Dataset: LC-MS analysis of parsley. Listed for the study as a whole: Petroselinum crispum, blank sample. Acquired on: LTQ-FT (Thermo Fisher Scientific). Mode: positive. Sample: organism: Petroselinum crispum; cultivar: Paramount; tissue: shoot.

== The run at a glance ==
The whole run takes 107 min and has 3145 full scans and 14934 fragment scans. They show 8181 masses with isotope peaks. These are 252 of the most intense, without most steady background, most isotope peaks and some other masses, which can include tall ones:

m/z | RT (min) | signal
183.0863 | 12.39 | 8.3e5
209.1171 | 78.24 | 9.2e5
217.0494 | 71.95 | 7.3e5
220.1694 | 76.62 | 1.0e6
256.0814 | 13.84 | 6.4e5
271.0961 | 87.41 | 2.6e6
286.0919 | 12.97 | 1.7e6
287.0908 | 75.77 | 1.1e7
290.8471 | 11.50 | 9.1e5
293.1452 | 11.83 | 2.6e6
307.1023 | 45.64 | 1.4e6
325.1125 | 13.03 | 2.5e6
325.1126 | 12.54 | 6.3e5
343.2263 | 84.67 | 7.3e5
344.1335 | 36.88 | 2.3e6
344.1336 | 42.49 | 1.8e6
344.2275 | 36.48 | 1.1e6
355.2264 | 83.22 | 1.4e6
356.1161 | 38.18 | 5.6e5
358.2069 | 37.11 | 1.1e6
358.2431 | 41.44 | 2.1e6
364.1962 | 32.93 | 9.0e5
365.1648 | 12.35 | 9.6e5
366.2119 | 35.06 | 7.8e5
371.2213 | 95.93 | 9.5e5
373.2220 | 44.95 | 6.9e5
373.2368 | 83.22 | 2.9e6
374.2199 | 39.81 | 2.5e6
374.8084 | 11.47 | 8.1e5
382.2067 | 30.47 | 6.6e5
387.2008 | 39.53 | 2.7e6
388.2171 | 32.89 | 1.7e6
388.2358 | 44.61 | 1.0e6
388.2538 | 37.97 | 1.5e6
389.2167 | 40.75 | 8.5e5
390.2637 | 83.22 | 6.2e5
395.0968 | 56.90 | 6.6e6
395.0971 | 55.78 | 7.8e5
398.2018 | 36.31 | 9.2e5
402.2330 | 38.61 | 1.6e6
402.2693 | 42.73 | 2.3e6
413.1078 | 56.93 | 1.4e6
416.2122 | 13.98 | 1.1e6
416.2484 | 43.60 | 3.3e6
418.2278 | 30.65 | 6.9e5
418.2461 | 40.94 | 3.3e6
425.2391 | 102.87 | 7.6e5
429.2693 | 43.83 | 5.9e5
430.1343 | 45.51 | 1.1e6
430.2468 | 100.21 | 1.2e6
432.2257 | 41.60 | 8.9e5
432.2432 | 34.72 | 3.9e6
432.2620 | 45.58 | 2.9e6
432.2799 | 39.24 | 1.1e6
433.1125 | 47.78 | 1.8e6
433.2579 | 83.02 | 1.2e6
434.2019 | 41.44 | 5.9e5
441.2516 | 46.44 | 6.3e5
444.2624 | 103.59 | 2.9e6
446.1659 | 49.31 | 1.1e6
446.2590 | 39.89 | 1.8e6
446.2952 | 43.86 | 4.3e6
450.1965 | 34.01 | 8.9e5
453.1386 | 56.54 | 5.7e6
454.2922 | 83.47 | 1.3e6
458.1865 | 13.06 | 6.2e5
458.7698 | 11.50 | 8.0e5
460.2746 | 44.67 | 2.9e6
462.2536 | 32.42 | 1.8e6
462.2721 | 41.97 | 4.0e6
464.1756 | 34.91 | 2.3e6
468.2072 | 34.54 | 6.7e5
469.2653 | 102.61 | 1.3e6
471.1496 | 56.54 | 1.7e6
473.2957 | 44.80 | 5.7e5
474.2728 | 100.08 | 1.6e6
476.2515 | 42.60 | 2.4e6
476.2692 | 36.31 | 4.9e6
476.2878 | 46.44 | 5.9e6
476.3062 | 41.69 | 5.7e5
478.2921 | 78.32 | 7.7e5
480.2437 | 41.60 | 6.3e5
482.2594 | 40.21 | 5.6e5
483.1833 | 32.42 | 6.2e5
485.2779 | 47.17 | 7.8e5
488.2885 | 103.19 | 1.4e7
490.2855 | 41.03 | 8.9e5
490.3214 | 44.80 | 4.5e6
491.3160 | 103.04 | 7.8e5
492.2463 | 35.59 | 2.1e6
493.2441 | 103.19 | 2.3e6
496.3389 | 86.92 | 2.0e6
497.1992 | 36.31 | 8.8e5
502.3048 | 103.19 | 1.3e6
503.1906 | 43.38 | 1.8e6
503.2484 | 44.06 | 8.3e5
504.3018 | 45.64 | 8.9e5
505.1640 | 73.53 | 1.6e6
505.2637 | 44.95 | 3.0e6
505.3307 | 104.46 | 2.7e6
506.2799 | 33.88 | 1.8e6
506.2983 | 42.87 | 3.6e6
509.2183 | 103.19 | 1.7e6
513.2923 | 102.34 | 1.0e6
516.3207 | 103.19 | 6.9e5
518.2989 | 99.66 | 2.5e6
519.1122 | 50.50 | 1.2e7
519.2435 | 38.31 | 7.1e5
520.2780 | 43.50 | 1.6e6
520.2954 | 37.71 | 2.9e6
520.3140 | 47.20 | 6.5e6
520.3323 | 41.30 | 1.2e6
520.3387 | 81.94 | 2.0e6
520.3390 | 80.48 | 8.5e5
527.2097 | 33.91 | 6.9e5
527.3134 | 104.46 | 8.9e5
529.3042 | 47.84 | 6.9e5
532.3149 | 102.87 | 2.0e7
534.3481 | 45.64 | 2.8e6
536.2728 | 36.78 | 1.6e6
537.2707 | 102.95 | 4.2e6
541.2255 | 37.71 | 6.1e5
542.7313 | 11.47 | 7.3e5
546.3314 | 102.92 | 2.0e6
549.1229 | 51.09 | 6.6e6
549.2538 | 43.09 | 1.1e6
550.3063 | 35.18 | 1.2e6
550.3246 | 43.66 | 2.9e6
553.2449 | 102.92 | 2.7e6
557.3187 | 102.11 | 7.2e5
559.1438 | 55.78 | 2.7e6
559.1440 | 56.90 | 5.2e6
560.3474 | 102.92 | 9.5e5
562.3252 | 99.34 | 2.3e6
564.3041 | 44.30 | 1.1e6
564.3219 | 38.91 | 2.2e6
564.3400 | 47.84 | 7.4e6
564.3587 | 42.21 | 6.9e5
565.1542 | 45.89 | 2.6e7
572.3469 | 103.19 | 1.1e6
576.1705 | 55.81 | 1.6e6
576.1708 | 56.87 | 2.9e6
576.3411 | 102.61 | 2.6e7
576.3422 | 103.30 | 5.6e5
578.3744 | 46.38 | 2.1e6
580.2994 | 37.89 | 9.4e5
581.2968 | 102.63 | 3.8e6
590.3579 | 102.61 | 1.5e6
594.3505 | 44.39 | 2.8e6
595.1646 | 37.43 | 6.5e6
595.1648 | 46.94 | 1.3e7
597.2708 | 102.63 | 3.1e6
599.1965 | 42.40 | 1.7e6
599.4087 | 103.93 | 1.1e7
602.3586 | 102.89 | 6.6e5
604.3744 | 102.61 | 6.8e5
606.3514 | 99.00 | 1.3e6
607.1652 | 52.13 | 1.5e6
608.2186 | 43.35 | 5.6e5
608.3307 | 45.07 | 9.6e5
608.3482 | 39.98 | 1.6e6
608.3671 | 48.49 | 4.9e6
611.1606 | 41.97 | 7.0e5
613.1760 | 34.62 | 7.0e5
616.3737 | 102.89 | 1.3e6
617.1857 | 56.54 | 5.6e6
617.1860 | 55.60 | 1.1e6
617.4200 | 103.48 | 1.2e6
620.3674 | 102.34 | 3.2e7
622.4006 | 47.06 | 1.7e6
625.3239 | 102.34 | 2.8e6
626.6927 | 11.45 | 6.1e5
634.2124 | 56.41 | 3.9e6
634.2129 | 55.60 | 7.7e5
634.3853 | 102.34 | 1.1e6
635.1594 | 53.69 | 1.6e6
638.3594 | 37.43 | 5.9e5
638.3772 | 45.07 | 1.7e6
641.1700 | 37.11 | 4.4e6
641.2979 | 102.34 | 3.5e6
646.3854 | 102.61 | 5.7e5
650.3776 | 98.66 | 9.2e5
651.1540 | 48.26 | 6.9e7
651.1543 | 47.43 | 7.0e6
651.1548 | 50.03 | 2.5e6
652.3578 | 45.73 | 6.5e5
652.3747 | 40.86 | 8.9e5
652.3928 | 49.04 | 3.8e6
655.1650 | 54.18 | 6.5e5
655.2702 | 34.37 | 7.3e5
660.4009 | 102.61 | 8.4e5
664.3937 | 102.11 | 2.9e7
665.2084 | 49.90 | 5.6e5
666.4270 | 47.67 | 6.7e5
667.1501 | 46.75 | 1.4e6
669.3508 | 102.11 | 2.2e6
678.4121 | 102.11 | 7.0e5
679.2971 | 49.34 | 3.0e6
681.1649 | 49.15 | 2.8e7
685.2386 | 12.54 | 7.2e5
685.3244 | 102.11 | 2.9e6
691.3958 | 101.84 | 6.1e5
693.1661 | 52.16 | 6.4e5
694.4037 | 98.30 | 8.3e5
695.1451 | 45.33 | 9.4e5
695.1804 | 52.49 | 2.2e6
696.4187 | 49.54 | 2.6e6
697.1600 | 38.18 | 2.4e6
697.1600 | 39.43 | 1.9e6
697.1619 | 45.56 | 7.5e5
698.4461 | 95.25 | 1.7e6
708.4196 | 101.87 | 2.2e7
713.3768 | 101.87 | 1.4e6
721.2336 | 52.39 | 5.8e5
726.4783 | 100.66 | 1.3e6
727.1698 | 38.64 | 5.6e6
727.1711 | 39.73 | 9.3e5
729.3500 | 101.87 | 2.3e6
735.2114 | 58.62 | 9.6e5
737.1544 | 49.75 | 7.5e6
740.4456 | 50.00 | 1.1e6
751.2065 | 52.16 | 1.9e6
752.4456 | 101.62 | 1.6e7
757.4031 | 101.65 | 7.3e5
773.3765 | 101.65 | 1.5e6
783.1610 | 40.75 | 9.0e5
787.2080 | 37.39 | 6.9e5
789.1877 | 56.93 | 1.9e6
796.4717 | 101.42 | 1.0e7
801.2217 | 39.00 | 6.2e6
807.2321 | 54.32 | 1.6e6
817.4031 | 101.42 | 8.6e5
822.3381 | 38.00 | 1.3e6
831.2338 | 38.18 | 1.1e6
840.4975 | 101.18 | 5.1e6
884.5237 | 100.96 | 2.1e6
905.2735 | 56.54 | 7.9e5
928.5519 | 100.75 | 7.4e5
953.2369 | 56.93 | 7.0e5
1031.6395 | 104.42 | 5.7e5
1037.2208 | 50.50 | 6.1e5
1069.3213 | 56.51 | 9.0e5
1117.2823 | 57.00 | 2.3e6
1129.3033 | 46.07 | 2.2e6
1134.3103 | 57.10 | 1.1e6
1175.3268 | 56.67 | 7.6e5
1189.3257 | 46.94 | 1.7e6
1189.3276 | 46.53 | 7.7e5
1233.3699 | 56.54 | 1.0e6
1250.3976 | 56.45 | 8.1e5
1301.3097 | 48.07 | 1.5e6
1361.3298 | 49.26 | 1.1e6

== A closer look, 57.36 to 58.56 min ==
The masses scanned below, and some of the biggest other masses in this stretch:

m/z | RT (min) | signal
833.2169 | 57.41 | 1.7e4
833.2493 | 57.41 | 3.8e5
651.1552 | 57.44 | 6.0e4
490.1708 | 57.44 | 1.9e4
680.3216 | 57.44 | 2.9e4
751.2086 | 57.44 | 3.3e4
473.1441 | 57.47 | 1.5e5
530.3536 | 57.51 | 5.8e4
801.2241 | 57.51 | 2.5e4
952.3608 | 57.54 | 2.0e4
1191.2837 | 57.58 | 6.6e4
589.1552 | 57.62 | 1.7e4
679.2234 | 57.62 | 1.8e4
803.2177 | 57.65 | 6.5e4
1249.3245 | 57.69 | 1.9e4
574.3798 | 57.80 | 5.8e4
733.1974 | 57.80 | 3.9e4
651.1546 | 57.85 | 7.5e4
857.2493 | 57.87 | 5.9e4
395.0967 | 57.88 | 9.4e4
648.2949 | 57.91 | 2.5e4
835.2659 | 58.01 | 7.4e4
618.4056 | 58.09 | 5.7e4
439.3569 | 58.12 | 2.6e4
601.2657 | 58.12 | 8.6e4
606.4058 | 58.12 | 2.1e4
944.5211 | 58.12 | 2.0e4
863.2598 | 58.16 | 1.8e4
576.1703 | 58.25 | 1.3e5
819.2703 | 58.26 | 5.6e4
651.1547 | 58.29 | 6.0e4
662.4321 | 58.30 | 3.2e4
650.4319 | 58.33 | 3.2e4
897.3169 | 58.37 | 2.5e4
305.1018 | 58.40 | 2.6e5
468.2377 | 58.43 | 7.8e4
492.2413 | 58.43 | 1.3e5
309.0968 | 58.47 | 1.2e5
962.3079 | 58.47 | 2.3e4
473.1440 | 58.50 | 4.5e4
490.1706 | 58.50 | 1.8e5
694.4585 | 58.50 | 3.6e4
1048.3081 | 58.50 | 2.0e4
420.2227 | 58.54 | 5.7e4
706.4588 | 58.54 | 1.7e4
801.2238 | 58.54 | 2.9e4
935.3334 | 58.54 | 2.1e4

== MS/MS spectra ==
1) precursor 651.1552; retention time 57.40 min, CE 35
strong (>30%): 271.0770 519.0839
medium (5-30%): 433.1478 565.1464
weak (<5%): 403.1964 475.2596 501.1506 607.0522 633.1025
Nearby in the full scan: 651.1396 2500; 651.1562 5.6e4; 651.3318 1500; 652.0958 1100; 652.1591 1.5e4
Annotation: Composition C29H31O17+; not identified further. A better scan would help confirm this.

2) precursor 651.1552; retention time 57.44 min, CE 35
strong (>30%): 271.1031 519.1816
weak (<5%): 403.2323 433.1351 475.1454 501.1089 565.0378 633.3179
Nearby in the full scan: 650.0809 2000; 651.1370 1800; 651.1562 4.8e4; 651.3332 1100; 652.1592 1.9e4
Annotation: Composition C29H31O17+; not identified further. A better scan would help confirm this. Estimated probability 0.98.
Peak formulas, by exact mass: 433.1351 C18H25O12+ | 271.1031 C9H19O9+

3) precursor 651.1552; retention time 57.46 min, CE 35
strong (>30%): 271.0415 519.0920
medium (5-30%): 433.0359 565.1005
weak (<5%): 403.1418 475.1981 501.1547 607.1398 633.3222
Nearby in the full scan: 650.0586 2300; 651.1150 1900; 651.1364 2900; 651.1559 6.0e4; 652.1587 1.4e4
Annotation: Composition C29H31O17+; not identified further. A better scan would help confirm this.

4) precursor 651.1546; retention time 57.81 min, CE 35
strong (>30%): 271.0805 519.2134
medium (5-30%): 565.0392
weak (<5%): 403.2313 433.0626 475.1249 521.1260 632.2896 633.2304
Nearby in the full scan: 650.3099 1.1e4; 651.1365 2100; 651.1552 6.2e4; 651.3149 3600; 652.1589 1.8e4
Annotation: Composition C29H31O17+; not identified further. A better scan would help confirm this. Estimated probability 0.98.
Peak formulas, by exact mass: 433.0626 C16H17O14+ | 271.0805 C12H15O7+

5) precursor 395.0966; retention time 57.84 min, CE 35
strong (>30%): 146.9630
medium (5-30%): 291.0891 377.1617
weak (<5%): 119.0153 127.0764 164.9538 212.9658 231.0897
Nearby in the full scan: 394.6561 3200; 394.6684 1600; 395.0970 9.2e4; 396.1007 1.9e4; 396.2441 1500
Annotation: Composition C18H19O10+; not identified further. A better scan would help confirm this. Some main peaks are unassigned, so the spectrum may be mixed.

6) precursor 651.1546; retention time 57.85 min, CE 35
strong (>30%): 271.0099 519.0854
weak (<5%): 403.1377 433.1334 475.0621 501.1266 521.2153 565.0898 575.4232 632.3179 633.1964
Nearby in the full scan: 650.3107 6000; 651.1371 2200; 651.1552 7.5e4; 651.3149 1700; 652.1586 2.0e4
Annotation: Composition C29H31O17+; not identified further. A better scan would help confirm this.

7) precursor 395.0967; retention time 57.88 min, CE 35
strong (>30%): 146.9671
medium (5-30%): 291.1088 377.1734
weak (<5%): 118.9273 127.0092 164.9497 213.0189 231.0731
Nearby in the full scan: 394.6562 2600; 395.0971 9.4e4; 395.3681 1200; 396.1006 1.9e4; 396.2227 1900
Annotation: Composition C18H19O10+; not identified further. A better scan would help confirm this. Some main peaks are unassigned, so the spectrum may be mixed.

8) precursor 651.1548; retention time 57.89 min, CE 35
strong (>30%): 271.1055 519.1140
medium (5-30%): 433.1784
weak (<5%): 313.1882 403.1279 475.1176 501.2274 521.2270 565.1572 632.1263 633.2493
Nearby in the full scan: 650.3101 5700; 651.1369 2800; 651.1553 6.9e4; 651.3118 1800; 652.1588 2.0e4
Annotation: Composition C29H31O17+; not identified further. A better scan would help confirm this. Some main peaks are unassigned, so the spectrum may be mixed.

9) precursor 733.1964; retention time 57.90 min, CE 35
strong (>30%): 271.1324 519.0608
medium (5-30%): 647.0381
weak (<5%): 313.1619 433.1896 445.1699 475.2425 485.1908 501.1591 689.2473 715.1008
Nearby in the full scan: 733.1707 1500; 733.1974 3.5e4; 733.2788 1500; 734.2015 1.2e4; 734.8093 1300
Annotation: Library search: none. Tentative formulas, best first: C28H38N4O17P+ 0.13.

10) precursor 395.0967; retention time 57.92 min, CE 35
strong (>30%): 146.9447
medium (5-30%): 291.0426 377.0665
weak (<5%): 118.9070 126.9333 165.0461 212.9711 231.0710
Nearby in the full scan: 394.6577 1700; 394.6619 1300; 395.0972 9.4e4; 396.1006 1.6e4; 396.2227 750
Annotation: Composition C18H19O10+; not identified further. A better scan would help confirm this. Some main peaks are unassigned, so the spectrum may be mixed.

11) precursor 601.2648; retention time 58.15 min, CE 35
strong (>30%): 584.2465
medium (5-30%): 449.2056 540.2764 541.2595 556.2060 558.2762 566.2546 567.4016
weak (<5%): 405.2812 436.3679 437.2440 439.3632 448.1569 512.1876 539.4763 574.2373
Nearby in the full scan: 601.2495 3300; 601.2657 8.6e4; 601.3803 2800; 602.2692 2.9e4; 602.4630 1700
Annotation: Composition C33H37N4O7+; not identified further. A better scan would help confirm this.

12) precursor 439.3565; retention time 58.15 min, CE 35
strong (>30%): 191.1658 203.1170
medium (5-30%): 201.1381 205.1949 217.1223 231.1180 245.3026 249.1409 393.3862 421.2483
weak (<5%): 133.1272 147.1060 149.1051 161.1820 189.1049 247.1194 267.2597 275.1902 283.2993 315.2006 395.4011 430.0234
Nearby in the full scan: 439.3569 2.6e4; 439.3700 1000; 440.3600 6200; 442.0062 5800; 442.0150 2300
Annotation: Ion formula probably C30H47O2+. A better scan would help confirm this. Some main peaks are unassigned, so the spectrum may be mixed.

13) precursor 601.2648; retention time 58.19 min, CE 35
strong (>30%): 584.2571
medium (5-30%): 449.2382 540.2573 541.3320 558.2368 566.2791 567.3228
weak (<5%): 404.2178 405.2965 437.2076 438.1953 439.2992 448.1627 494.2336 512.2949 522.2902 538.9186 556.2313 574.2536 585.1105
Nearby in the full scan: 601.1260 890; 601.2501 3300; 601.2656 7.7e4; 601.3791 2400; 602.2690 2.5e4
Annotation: Composition C33H37N4O7+; not identified further. A better scan would help confirm this. Some main peaks are unassigned, so the spectrum may be mixed.

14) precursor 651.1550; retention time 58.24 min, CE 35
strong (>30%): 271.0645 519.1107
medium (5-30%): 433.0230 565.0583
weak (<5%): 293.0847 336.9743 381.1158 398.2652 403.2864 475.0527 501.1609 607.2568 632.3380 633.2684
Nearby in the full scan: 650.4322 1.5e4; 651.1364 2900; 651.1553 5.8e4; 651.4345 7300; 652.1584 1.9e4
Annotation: Composition C29H31O17+; not identified further. A better scan would help confirm this.

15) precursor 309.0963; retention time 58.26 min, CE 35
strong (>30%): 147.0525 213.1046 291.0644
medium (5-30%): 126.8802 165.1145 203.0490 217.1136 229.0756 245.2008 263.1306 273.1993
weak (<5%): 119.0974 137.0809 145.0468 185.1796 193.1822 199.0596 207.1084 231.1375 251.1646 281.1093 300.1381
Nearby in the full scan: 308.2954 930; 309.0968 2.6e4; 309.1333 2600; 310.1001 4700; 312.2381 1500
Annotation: Ion formula probably C15H17O7+. A better scan would help confirm this. Some main peaks are unassigned, so the spectrum may be mixed.

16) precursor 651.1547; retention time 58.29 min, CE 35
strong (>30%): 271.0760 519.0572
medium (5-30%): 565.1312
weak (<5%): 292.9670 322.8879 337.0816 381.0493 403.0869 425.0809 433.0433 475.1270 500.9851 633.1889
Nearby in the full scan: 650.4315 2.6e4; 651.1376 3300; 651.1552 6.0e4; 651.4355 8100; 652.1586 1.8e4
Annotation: Composition C29H31O17+; not identified further. A better scan would help confirm this. Estimated probability 0.98.
Peak formulas, by exact mass: 519.0572 C26H15O12+ | 271.0760 C19H11O2+

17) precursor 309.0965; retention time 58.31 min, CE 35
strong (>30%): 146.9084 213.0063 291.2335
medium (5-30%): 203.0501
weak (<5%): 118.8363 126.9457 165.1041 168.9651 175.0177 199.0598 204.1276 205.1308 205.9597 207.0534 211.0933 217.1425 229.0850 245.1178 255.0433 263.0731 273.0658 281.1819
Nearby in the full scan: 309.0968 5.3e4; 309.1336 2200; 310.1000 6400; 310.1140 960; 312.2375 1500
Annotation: Ion formula probably C15H17O7+. A better scan would help confirm this. Some main peaks are unassigned, so the spectrum may be mixed.

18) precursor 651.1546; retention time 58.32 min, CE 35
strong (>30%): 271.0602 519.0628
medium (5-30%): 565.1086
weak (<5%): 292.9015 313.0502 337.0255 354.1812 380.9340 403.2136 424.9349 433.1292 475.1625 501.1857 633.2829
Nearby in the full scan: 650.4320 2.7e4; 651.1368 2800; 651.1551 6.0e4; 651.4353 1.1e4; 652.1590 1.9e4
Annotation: Composition C29H31O17+; not identified further. A better scan would help confirm this. Estimated probability 0.98.
Peak formulas, by exact mass: 519.0628 C19H19O17+ | 433.1292 C25H21O7+ | 271.0602 C15H11O5+

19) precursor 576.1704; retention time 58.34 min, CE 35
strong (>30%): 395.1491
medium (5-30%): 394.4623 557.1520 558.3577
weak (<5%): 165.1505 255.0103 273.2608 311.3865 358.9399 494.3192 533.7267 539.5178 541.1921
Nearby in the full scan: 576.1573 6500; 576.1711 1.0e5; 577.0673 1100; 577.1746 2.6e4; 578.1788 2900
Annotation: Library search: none. Tentative formulas, best first: C27H30NO13+ 0.59.

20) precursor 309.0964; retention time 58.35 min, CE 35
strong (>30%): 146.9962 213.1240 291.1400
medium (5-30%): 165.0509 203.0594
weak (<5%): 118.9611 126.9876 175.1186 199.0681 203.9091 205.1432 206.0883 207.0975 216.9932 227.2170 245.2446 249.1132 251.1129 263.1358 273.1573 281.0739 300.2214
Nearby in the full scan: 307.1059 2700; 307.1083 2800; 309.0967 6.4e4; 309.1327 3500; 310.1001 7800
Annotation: Ion formula probably C15H17O7+. A better scan would help confirm this. Some main peaks are unassigned, so the spectrum may be mixed.

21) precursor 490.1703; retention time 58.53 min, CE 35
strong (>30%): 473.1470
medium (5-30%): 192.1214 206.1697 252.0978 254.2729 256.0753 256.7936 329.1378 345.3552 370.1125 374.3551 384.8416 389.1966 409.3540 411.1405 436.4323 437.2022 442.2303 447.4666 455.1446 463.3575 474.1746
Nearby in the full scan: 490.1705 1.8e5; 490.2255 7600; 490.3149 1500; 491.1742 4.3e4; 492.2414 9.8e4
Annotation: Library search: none. Tentative formulas, best first: C16H34N3O10P2+ 0.55. Under C16H34N3O10P2+: assigned ions: 473.1470 C16H31N2O10P2+, 370.1125 C8H26N3O9P2+, 329.1378 C11H27N2O5P2+, 252.0978 C11H14N3O4+.

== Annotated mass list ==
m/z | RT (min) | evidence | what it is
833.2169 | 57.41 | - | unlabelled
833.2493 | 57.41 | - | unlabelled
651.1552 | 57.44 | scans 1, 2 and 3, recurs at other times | probably C29H31O17+ (perhaps background, or a peak's tail)
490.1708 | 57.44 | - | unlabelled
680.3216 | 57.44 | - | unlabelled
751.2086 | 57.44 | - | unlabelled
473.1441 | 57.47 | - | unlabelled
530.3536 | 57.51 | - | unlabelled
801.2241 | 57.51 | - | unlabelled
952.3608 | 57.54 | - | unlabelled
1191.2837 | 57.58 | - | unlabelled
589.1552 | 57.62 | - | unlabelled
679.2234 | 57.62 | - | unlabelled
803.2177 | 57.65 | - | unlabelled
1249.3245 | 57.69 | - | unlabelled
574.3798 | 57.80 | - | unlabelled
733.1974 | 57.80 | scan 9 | unlabelled
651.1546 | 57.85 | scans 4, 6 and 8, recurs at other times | probably C29H31O17+ (perhaps background, or a peak's tail)
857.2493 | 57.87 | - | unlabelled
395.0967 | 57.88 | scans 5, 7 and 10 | probably C18H19O10+ (the spectrum may be mixed)
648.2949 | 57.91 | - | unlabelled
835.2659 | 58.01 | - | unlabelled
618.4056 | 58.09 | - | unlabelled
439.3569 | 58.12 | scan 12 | tentatively C30H47O2+ (the spectrum may be mixed)
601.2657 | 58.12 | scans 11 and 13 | probably C33H37N4O7+
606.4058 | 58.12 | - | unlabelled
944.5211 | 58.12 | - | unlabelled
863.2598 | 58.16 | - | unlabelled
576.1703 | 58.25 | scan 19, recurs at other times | unlabelled (perhaps background, or a peak's tail)
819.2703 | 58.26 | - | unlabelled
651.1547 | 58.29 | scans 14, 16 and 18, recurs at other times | probably C29H31O17+ (perhaps background, or a peak's tail)
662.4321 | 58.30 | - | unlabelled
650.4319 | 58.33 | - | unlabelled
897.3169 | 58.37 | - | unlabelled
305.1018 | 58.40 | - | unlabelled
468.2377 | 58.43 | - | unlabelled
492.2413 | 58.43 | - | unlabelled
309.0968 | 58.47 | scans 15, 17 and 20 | tentatively C15H17O7+ (the spectrum may be mixed)
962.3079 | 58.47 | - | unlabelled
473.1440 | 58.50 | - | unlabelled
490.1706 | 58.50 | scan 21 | unlabelled
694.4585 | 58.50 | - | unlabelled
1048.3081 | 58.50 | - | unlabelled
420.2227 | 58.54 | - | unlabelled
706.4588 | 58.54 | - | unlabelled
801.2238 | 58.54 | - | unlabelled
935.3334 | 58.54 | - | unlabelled